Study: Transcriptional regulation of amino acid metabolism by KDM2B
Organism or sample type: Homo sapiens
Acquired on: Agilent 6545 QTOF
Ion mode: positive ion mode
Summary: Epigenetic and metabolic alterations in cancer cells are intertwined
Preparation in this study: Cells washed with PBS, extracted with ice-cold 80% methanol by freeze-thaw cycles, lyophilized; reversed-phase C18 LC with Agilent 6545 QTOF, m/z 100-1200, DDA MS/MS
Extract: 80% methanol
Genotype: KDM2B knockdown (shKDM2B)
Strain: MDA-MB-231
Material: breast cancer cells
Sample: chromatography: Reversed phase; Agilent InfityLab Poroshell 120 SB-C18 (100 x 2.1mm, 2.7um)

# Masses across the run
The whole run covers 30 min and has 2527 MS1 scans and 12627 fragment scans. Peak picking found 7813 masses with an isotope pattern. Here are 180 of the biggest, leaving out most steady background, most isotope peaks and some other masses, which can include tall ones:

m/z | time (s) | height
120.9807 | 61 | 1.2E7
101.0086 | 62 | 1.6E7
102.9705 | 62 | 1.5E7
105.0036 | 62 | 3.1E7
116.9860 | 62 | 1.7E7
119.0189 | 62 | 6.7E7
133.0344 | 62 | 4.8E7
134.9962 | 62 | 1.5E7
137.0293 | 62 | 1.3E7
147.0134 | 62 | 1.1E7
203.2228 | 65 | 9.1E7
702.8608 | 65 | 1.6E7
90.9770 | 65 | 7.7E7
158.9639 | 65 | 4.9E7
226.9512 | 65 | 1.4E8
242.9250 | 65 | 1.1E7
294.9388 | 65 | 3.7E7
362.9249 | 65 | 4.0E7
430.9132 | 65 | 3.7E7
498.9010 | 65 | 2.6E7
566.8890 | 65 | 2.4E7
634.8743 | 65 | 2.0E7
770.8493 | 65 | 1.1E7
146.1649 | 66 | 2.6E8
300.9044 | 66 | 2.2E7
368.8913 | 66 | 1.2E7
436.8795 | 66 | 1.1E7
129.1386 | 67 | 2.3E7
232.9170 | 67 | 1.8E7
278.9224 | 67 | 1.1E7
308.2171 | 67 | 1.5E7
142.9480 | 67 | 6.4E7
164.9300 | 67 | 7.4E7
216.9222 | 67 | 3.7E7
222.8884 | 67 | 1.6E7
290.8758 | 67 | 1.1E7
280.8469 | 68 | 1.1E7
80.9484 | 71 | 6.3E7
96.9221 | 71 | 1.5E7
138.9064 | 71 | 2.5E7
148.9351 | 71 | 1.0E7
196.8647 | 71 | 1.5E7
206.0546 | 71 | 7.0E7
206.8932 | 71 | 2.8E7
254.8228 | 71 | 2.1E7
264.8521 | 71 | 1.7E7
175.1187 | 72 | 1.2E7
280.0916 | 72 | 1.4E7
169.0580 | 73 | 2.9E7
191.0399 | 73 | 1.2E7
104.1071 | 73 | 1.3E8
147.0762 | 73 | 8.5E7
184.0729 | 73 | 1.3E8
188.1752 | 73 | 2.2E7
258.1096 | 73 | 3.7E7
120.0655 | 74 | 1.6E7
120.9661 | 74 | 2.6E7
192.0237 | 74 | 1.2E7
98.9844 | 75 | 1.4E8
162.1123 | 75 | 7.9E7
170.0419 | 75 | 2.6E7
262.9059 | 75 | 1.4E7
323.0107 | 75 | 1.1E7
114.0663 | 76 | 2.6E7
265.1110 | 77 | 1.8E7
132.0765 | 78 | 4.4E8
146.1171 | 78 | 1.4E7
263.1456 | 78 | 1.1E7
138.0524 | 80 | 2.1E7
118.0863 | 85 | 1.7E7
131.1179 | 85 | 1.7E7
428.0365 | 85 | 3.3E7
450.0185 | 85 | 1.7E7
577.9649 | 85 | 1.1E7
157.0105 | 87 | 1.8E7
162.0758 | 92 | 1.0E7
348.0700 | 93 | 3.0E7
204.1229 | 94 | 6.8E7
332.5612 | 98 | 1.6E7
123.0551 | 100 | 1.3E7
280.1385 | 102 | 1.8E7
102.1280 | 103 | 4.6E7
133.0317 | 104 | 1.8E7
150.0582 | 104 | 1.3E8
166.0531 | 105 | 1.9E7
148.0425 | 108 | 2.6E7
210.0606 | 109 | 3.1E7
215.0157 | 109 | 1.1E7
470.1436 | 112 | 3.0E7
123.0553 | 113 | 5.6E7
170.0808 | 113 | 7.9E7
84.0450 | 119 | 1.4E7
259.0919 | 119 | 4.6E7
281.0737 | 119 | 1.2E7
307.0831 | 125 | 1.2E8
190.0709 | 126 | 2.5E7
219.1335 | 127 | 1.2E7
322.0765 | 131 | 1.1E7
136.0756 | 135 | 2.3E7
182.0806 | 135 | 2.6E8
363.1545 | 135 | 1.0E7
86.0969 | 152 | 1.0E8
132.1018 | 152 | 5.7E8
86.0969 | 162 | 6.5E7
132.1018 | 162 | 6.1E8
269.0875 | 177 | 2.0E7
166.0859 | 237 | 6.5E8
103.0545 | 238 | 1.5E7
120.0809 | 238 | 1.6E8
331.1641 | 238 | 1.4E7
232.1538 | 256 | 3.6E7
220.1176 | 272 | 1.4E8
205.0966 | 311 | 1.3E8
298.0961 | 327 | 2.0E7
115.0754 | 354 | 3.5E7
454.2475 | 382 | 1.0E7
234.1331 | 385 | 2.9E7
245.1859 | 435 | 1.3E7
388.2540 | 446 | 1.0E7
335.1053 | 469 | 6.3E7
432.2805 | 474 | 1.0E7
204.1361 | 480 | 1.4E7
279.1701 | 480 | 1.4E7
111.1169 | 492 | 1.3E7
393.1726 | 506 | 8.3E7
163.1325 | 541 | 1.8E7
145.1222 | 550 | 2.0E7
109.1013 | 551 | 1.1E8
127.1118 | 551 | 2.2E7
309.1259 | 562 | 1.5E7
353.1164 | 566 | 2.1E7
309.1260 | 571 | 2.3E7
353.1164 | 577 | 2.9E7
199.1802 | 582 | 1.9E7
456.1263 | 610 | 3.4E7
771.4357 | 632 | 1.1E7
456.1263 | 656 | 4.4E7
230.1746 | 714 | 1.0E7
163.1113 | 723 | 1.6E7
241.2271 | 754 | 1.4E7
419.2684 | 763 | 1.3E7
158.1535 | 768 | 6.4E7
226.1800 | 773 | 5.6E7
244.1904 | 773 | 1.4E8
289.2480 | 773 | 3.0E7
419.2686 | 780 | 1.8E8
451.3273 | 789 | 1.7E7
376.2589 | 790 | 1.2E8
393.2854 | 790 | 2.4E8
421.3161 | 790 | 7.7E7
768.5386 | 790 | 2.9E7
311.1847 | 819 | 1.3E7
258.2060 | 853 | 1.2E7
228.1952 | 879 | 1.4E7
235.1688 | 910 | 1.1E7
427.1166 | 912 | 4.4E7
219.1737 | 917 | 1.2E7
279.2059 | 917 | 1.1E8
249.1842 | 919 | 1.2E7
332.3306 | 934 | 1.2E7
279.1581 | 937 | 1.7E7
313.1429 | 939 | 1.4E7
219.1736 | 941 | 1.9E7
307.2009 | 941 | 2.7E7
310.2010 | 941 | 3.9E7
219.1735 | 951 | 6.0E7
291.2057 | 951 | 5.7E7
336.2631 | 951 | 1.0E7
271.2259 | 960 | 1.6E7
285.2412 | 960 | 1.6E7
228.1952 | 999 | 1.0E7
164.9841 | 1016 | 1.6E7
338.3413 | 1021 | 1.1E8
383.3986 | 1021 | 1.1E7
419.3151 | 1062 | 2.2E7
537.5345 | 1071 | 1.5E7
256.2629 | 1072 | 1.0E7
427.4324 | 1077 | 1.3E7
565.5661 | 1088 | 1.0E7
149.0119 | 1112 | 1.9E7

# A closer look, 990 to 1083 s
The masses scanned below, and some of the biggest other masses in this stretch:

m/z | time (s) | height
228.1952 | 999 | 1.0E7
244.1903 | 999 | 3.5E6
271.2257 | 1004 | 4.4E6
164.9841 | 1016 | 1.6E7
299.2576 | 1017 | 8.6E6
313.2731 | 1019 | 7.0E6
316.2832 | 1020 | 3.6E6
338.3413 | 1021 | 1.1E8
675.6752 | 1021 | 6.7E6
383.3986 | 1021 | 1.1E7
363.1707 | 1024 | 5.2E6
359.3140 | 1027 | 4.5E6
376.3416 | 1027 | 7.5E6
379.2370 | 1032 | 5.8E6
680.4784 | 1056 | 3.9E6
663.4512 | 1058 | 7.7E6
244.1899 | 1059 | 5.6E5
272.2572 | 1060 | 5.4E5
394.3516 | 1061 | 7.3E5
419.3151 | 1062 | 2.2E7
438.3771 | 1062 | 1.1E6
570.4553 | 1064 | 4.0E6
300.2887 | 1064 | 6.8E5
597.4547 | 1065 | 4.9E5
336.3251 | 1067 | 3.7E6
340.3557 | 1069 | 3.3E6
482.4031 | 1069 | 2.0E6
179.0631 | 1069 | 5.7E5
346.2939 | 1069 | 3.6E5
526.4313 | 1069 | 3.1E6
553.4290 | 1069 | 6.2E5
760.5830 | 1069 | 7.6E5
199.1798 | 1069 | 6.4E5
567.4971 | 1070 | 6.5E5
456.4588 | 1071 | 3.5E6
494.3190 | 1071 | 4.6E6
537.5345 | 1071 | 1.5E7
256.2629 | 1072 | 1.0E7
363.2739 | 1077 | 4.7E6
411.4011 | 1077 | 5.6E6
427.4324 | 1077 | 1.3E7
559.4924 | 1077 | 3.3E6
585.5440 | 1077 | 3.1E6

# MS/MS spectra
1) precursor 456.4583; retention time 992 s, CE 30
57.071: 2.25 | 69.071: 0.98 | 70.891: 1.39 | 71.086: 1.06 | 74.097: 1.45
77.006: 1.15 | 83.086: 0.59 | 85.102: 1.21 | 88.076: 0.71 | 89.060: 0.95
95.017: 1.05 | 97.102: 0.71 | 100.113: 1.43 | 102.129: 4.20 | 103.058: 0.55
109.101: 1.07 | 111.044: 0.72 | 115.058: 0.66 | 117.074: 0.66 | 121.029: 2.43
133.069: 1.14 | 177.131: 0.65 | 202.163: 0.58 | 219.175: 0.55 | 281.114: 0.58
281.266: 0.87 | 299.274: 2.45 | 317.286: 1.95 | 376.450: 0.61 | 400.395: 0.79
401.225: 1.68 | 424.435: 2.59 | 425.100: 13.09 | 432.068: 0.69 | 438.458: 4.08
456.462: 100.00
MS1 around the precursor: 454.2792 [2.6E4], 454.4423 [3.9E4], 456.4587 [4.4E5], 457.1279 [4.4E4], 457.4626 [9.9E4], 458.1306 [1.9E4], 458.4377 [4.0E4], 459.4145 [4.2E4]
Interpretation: Precursor loses CH4O to 424.435. Low-mass fragments fit 111.044 C6H7O2+, 109.101 C8H13+, 102.129 C6H16N+, 100.113 C6H14N+, 97.102 C7H13+, 89.060 C4H9O2+, 88.076 C4H10NO+, 85.102 C6H13+, 74.097 C4H12N+, 71.086 C5H11+, 69.071 C5H9+.

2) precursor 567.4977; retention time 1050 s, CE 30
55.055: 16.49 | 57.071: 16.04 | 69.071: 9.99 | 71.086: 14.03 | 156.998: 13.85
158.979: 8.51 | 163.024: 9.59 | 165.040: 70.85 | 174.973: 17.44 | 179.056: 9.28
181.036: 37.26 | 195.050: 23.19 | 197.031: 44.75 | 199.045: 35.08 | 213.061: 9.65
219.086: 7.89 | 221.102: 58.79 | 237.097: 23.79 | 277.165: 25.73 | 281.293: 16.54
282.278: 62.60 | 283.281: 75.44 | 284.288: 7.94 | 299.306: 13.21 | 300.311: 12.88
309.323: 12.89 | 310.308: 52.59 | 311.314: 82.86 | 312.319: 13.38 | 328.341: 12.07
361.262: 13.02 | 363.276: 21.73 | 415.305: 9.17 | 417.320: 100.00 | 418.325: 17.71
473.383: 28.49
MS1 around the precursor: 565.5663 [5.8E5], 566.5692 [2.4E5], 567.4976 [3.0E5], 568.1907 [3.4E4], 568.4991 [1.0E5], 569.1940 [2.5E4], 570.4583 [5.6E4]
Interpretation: Low-mass fragments fit 71.086 C5H11+, 69.071 C5H9+, 55.055 C4H7+.

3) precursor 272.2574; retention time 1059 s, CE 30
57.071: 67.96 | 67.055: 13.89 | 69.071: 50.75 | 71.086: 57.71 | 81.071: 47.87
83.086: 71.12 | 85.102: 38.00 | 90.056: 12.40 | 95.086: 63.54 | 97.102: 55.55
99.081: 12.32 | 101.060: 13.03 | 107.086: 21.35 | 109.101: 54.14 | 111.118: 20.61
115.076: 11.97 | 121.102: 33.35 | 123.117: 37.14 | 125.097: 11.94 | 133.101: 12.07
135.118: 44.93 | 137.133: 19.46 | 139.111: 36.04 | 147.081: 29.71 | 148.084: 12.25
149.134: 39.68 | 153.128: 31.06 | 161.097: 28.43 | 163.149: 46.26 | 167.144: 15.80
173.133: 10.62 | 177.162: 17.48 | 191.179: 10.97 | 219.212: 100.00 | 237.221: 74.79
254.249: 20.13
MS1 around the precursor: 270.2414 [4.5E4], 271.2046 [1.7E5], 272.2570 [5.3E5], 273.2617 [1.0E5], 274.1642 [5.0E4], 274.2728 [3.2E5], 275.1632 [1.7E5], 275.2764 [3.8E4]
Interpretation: The ion is C16H34NO2+. (p = 1.00).
Peaks:
57.071 C4H9+
67.055 C5H7+
69.071 C5H9+
71.086 C5H11+
81.071 C6H9+
83.086 C6H11+ (loss of C10H23NO2)
85.102 C6H13+ (loss of C10H21NO2)
95.086 C7H11+
97.102 C7H13+ (loss of C9H21NO2)
99.081 C6H11O+ (loss of C10H23NO)
101.060 C5H9O2+ (loss of C11H25N)
107.086 C8H11+
109.101 C8H13+
111.118 C8H15+ (loss of C8H19NO2)
115.076 C6H11O2+ (loss of C10H23N)
121.102 C9H13+
123.117 C9H15+
125.097 C8H13O+
133.101 C10H13+
135.118 C10H15+
137.133 C10H17+
139.111 C9H15O+
149.134 C11H17+
219.212 C16H27+ (loss of 2 H2O + NH3)
254.249 C16H32NO+ (loss of H2O)

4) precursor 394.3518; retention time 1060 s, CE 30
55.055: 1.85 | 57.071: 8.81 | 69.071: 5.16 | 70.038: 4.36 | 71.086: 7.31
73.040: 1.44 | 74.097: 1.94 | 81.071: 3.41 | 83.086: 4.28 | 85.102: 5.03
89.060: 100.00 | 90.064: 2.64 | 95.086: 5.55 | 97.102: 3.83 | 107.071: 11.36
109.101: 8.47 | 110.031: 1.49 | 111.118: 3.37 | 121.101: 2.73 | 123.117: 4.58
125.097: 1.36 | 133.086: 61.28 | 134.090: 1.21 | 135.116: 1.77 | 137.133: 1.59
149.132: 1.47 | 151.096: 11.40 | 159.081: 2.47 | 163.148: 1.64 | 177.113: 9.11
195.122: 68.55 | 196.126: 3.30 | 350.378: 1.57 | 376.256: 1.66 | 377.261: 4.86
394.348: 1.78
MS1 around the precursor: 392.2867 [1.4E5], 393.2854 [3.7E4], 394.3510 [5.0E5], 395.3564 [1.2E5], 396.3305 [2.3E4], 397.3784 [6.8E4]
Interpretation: Likely formula C21H44O5 ([M+NH4]+, ion C21H48NO5+). (p = 0.96).
Peaks:
57.071 C4H9+
69.071 C5H9+
71.086 C5H11+
83.086 C6H11+
85.102 C6H13+
95.086 C7H11+
107.071 C4H11O3+
109.101 C8H13+
123.117 C9H15+
151.096 C6H15O4+
Structure candidates for C21H44O5 [M+NH4]+, most likely first:
2-[2-[2-(2-tridecoxyethoxy)ethoxy]ethoxy]ethanol, CCCCCCCCCCCCCOCCOCCOCCOCCO 13%
2-[2-[2-(2-tridecan-7-yloxyethoxy)ethoxy]ethoxy]ethanol, CCCCCCC(CCCCCC)OCCOCCOCCOCCO 6%
CCCCCCCCCCCC(C)OCCOCCOCCOCCO (in silico) 4%
not listed 77%

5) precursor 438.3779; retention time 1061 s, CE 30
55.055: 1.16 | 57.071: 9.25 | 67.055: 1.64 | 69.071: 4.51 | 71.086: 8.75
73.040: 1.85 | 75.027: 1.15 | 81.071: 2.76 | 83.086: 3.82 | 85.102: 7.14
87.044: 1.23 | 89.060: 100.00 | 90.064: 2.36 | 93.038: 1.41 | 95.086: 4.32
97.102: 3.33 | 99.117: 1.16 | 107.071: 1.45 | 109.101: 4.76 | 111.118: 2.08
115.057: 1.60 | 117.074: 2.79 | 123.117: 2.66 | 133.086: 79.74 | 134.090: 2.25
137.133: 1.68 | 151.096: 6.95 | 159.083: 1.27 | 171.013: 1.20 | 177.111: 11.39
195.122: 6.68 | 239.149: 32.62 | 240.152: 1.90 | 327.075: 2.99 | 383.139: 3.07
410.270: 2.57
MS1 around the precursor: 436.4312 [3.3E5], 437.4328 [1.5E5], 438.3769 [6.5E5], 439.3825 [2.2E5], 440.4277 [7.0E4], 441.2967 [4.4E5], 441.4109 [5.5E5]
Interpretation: Likely formula C23H48O6 ([M+NH4]+, ion C23H52NO6+). (p = 0.94). Likely class: Organooxygen compounds.
Peaks:
57.071 C4H9+
69.071 C5H9+
71.086 C5H11+
85.102 C6H13+
95.086 C7H11+
109.101 C8H13+
151.096 C6H15O4+
239.149 C10H23O6+ (loss of C13H29N)
Structure candidates for C23H48O6 [M+NH4]+, most likely first:
2-[2-[2-[2-(2-tridecoxyethoxy)ethoxy]ethoxy]ethoxy]ethanol, CCCCCCCCCCCCCOCCOCCOCCOCCOCCO 22%
CCCCCCCCCCCC(C)OCCOCCOCCOCCOCCO (in silico) 5%
not listed 73%

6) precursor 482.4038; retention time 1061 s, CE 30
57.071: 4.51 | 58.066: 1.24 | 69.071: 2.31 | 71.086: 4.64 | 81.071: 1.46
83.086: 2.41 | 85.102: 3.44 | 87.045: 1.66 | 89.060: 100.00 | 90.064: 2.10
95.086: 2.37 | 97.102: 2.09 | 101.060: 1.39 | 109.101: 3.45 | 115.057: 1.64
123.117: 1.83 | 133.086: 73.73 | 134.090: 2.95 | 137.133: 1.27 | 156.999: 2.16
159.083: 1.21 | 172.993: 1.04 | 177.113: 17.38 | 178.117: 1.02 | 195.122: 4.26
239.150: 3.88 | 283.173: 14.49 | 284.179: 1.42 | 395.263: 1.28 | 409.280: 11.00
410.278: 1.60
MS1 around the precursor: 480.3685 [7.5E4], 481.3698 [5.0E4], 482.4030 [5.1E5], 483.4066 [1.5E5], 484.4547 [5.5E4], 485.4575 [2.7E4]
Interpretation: Likely formula C25H52O7 ([M+NH4]+, ion C25H56NO7+). (p = 0.95). Likely class: Organooxygen compounds.
Peaks:
57.071 C4H9+
71.086 C5H11+

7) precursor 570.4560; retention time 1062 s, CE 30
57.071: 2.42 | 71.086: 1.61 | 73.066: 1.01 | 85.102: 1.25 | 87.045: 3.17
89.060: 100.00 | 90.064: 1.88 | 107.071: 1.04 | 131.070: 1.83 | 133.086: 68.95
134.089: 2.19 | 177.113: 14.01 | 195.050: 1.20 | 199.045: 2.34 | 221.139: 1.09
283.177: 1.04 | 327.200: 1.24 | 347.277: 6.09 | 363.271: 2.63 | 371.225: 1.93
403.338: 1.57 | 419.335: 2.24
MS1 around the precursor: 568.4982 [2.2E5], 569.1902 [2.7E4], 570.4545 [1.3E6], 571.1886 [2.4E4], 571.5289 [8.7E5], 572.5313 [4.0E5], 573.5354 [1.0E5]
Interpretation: Likely formula C29H60O9 ([M+NH4]+, ion C29H64NO9+). (p = 0.95).
Peaks:
89.060 C4H9O2+
133.086 C6H13O3+
177.113 C8H17O4+
Structure candidates for C29H60O9 [M+NH4]+, most likely first:
CCCCCCCCCCCC(C)OCCOCCOCCOCCOCCOCCOCCOCCO 26%
CCCCCCCCCCCCCOCCOCCOCCOCCOCCOCCOCCOCCO 14%
CCCCCCCCCCC(CC)OCCOCCOCCOCCOCCOCCOCCOCCO (in silico) 4%
CCCCCCC(CCCCCC)OCCOCCOCCOCCOCCOCCOCCOCCO (in silico) 3%
not listed 53%

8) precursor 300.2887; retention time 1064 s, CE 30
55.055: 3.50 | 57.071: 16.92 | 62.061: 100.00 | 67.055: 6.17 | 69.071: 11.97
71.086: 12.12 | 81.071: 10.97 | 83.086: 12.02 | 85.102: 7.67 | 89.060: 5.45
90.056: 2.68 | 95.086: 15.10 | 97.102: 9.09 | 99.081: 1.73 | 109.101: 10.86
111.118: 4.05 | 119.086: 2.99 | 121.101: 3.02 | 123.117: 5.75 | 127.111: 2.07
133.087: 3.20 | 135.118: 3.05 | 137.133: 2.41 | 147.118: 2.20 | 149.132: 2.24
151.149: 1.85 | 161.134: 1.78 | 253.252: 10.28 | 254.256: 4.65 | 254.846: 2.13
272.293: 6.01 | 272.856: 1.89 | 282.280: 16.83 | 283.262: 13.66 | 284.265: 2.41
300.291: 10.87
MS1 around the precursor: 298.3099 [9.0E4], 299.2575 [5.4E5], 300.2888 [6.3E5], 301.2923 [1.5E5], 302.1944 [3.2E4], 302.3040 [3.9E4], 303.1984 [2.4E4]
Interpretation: N-acylethanolamine; NAE 16:0; C18H37NO2; [M+H]+.
Peaks:
57.071 C4H9+
62.061 C2H8NO+
67.055 C5H7+
69.071 C5H9+
71.086 C5H11+
81.071 C6H9+
83.086 C6H11+
85.102 C6H13+
95.086 C7H11+
97.102 C7H13+
109.101 C8H13+
111.118 C8H15+ (loss of C10H23NO2)
123.117 C9H15+
282.280 C18H36NO+ (loss of H2O)
300.291 precursor

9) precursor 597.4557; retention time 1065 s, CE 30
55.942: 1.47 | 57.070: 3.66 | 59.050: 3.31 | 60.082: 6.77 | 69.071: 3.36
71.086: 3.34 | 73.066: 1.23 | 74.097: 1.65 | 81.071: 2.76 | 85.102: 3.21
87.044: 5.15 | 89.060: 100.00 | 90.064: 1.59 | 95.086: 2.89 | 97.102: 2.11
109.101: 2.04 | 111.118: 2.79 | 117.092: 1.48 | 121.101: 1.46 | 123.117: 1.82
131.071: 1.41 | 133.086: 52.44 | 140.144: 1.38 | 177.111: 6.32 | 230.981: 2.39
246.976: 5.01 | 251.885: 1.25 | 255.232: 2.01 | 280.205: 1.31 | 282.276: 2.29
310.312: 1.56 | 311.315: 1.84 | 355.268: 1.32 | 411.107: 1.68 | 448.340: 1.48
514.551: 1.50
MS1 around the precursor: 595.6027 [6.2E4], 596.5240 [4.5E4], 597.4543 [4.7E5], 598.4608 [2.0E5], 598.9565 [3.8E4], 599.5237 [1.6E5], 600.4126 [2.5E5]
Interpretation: Likely formula C31H64O10 ([M+H]+, ion C31H65O10+). (p = 0.88).
Peaks:
87.044 C4H7O2+
89.060 C4H9O2+
133.086 C6H13O3+
Structure candidates for C31H64O10 [M+H]+, most likely first:
CCCCCCCCCCCCCOCCOCCOCCOCCOCCOCCOCCOCCOCCO 15%
not listed 85%

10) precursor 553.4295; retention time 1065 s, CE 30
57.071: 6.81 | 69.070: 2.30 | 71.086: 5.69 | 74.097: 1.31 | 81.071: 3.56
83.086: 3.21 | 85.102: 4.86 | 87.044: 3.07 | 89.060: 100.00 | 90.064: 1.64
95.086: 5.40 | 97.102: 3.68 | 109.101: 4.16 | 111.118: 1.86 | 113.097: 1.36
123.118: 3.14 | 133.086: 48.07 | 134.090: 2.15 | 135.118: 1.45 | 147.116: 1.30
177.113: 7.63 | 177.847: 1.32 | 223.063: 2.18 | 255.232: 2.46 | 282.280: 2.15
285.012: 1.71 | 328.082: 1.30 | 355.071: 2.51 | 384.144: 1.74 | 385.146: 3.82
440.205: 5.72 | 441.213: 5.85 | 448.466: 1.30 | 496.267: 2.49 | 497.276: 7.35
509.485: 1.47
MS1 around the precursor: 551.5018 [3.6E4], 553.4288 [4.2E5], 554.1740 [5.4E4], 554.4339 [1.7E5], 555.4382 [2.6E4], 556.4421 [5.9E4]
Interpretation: Likely formula C29H60O9 ([M+H]+, ion C29H61O9+). (p = 0.92). Likely class: Organooxygen compounds. A better scan would help confirm this.
Peaks:
57.071 C4H9+
71.086 C5H11+
85.102 C6H13+
89.060 C4H9O2+
95.086 C7H11+
109.101 C8H13+
133.086 C6H13O3+
177.113 C8H17O4+
Structure candidates for C29H60O9 [M+H]+, most likely first:
CCCCCCCCCCCCCOCCOCCOCCOCCOCCOCCOCCOCCO 25%
CCCCCCC(C)CCCCCOCCOCCOCCOCCOCCOCCOCCOCCO (in silico) 3%
not listed 72%

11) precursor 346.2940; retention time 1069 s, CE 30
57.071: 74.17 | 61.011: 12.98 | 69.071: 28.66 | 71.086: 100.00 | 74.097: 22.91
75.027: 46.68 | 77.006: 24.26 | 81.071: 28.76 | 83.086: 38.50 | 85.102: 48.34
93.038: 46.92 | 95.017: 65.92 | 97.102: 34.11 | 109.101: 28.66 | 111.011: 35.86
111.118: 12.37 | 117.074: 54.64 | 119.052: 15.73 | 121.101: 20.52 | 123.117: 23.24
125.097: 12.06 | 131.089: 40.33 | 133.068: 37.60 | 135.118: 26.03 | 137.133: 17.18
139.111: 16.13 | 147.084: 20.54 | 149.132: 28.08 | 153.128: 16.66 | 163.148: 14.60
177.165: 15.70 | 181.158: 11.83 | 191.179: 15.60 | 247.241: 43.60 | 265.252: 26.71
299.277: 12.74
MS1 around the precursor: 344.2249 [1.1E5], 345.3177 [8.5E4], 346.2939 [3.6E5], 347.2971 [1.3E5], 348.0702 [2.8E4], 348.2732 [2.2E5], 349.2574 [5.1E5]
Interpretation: Low-mass fragments fit 137.133 C10H17+, 135.118 C10H15+, 125.097 C8H13O+, 123.117 C9H15+, 121.101 C9H13+, 111.118 C8H15+, 109.101 C8H13+, 97.102 C7H13+, 85.102 C6H13+, 83.086 C6H11+, 81.071 C6H9+, 74.097 C4H12N+, 71.086 C5H11+, 69.071 C5H9+.

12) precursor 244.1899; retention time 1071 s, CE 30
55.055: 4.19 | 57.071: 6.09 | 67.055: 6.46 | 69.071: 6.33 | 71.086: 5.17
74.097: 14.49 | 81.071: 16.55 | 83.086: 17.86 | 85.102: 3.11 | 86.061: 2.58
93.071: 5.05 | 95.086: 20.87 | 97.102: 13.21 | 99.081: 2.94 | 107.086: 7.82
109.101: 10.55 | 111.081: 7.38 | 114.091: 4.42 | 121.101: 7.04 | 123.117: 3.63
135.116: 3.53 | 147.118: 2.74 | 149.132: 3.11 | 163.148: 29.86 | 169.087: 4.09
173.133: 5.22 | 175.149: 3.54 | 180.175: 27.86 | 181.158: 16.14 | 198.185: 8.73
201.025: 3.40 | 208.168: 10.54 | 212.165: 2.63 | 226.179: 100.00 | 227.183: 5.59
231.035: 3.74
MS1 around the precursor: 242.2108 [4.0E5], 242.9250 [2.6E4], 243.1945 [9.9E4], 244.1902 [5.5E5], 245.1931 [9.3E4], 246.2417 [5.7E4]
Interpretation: Likely formula C13H25NO3 ([M+H]+, ion C13H26NO3+). (p = 0.96).
Peaks:
55.055 C4H7+ (loss of C9H19NO3)
57.071 C4H9+ (loss of C9H17NO3)
67.055 C5H7+ (loss of C8H19NO3)
69.071 C5H9+ (loss of C8H17NO3)
71.086 C5H11+ (loss of C8H15NO3)
74.097 C4H12N+ (loss of C9H14O3)
81.071 C6H9+ (loss of C7H17NO3)
83.086 C6H11+ (loss of C7H15NO3)
93.071 C7H9+
95.086 C7H11+ (loss of C6H15NO3)
97.102 C7H13+ (loss of C6H13NO3)
107.086 C8H11+
109.101 C8H13+ (loss of C5H13NO3)
111.081 C7H11O+ (loss of C6H15NO2)
114.091 C6H12NO+ (loss of C7H14O2)
121.101 C9H13+
163.148 C12H19+
173.133 C13H17+
180.175 C12H22N+ (loss of CH2O2 + H2O)
Structure candidates for C13H25NO3 [M+H]+, most likely first:
13-amino-13-oxotridecanoic acid, NC(=O)CCCCCCCCCCCC(=O)O (in silico) 21%
not listed 79%

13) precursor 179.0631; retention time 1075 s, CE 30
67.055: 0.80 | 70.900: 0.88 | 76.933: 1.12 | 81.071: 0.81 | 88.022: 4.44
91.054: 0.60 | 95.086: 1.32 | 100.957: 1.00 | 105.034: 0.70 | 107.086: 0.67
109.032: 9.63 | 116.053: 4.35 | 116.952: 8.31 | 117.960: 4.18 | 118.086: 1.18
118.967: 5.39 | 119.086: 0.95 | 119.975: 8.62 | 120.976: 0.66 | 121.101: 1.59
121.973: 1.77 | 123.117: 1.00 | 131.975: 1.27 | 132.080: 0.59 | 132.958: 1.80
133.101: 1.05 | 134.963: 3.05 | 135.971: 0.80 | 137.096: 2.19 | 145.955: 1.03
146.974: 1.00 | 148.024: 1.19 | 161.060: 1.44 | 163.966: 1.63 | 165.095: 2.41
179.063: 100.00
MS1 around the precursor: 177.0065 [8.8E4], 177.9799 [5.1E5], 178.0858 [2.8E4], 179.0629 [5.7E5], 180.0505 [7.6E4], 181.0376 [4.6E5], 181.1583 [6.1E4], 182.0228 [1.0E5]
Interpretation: Low-mass fragments fit 119.086 C9H11+, 91.054 C7H7+.

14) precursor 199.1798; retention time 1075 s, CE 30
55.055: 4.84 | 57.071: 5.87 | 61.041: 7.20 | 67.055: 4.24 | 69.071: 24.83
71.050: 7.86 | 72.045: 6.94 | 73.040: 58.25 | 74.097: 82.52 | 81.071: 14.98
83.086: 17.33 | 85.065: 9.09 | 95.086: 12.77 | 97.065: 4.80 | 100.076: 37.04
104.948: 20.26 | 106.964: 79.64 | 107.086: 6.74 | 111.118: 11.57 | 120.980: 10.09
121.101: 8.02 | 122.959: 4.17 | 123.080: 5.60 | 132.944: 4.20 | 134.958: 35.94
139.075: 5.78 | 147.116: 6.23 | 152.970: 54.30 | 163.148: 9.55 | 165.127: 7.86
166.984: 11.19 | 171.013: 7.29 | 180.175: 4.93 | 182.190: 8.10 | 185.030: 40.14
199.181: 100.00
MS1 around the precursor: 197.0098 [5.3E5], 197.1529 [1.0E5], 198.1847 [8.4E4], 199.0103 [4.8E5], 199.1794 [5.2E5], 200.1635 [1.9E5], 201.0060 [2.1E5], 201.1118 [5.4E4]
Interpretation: Likely formula C11H22N2O ([M+H]+, ion C11H23N2O+). A better scan would help confirm this. (p = 0.85).
Peaks:
55.055 C4H7+ (loss of C7H16N2O)
57.071 C4H9+ (loss of C7H14N2O)
67.055 C5H7+ (loss of C6H16N2O)
69.071 C5H9+ (loss of C6H14N2O)
71.050 C4H7O+ (loss of C7H16N2)
72.045 C3H6NO+ (loss of C8H17N)
73.040 C2H5N2O+ (loss of C9H18)
74.097 C4H12N+ (loss of C7H11NO)
81.071 C6H9+ (loss of C5H14N2O)
83.086 C6H11+ (loss of C5H12N2O)
85.065 C5H9O+ (loss of C6H14N2)
95.086 C7H11+ (loss of C4H12N2O)
97.065 C6H9O+ (loss of C5H14N2)
100.076 C5H10NO+ (loss of C6H13N)
107.086 C8H11+
111.118 C8H15+ (loss of C3H8N2O)
121.101 C9H13+
199.181 precursor

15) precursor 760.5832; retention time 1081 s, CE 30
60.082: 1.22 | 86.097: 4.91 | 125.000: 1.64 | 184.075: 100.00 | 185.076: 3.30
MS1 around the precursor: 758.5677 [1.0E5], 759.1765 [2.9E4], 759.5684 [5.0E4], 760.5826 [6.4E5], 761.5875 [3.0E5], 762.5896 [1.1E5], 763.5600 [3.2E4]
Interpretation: Level 3: PC 34:1 | C42H82NO8P | [M+H]+. Only the total of carbons and double bonds is known.
Peaks:
86.097 C5H12N+
184.075 C5H15NO4P+

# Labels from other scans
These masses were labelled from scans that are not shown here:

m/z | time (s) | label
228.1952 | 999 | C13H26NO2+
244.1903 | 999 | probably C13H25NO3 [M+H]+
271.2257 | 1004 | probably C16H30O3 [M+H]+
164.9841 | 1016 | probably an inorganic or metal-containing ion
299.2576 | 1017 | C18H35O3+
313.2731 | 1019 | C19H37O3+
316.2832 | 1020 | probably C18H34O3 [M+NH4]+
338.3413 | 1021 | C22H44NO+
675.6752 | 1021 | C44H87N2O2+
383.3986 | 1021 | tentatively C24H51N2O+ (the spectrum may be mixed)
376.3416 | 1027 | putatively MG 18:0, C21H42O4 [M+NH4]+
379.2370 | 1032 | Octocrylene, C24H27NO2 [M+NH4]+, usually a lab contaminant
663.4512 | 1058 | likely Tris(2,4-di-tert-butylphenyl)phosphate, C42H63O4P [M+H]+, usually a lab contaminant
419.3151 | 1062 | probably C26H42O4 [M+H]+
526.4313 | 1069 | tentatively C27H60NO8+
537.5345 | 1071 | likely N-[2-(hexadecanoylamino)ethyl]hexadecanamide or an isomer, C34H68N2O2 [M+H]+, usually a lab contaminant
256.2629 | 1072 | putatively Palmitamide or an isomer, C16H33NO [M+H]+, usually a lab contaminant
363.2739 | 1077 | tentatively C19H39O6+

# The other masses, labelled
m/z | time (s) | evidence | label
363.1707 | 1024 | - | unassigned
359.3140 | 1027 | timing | probably [M+H]+ of the molecule that gives 376.3416 (putatively MG 18:0)
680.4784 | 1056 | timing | probably [M+NH4]+ of the molecule that gives 663.4512 (likely Tris(2,4-di-tert-butylphenyl)phosphate), usually a lab contaminant
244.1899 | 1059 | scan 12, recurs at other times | probably C13H25NO3 [M+H]+ (perhaps background, or a peak's tail)
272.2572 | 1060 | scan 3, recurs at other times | C16H34NO2+ (perhaps background, or a peak's tail)
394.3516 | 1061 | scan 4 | probably C21H44O5 [M+NH4]+
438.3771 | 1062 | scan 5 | probably C23H48O6 [M+NH4]+
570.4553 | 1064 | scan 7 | probably C29H60O9 [M+NH4]+
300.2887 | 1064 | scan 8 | NAE 16:0, C18H37NO2 [M+H]+
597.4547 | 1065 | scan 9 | probably C31H64O10 [M+H]+
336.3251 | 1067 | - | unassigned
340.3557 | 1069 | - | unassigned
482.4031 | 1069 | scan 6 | probably C25H52O7 [M+NH4]+
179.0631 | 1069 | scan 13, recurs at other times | unassigned (perhaps background, or a peak's tail)
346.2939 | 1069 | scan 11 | unassigned
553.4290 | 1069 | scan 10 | probably C29H60O9 [M+H]+
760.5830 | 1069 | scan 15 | PC 34:1, C42H82NO8P [M+H]+
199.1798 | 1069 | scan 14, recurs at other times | probably C11H22N2O [M+H]+ (perhaps background, or a peak's tail)
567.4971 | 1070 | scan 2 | unassigned
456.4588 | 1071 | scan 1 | unassigned
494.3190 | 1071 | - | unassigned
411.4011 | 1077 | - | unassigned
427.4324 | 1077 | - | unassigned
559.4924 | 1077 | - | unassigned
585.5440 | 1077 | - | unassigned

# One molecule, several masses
- At 1027 s, 2 masses probably come from one molecule, putatively MG 18:0 (C21H42O4): 376.3416 [M+NH4]+ and 359.3140 [M+H]+.
- At 1058 s, 2 masses probably come from one molecule, likely Tris(2,4-di-tert-butylphenyl)phosphate (C42H63O4P), usually a lab contaminant: 663.4512 [M+H]+ and 680.4784 [M+NH4]+.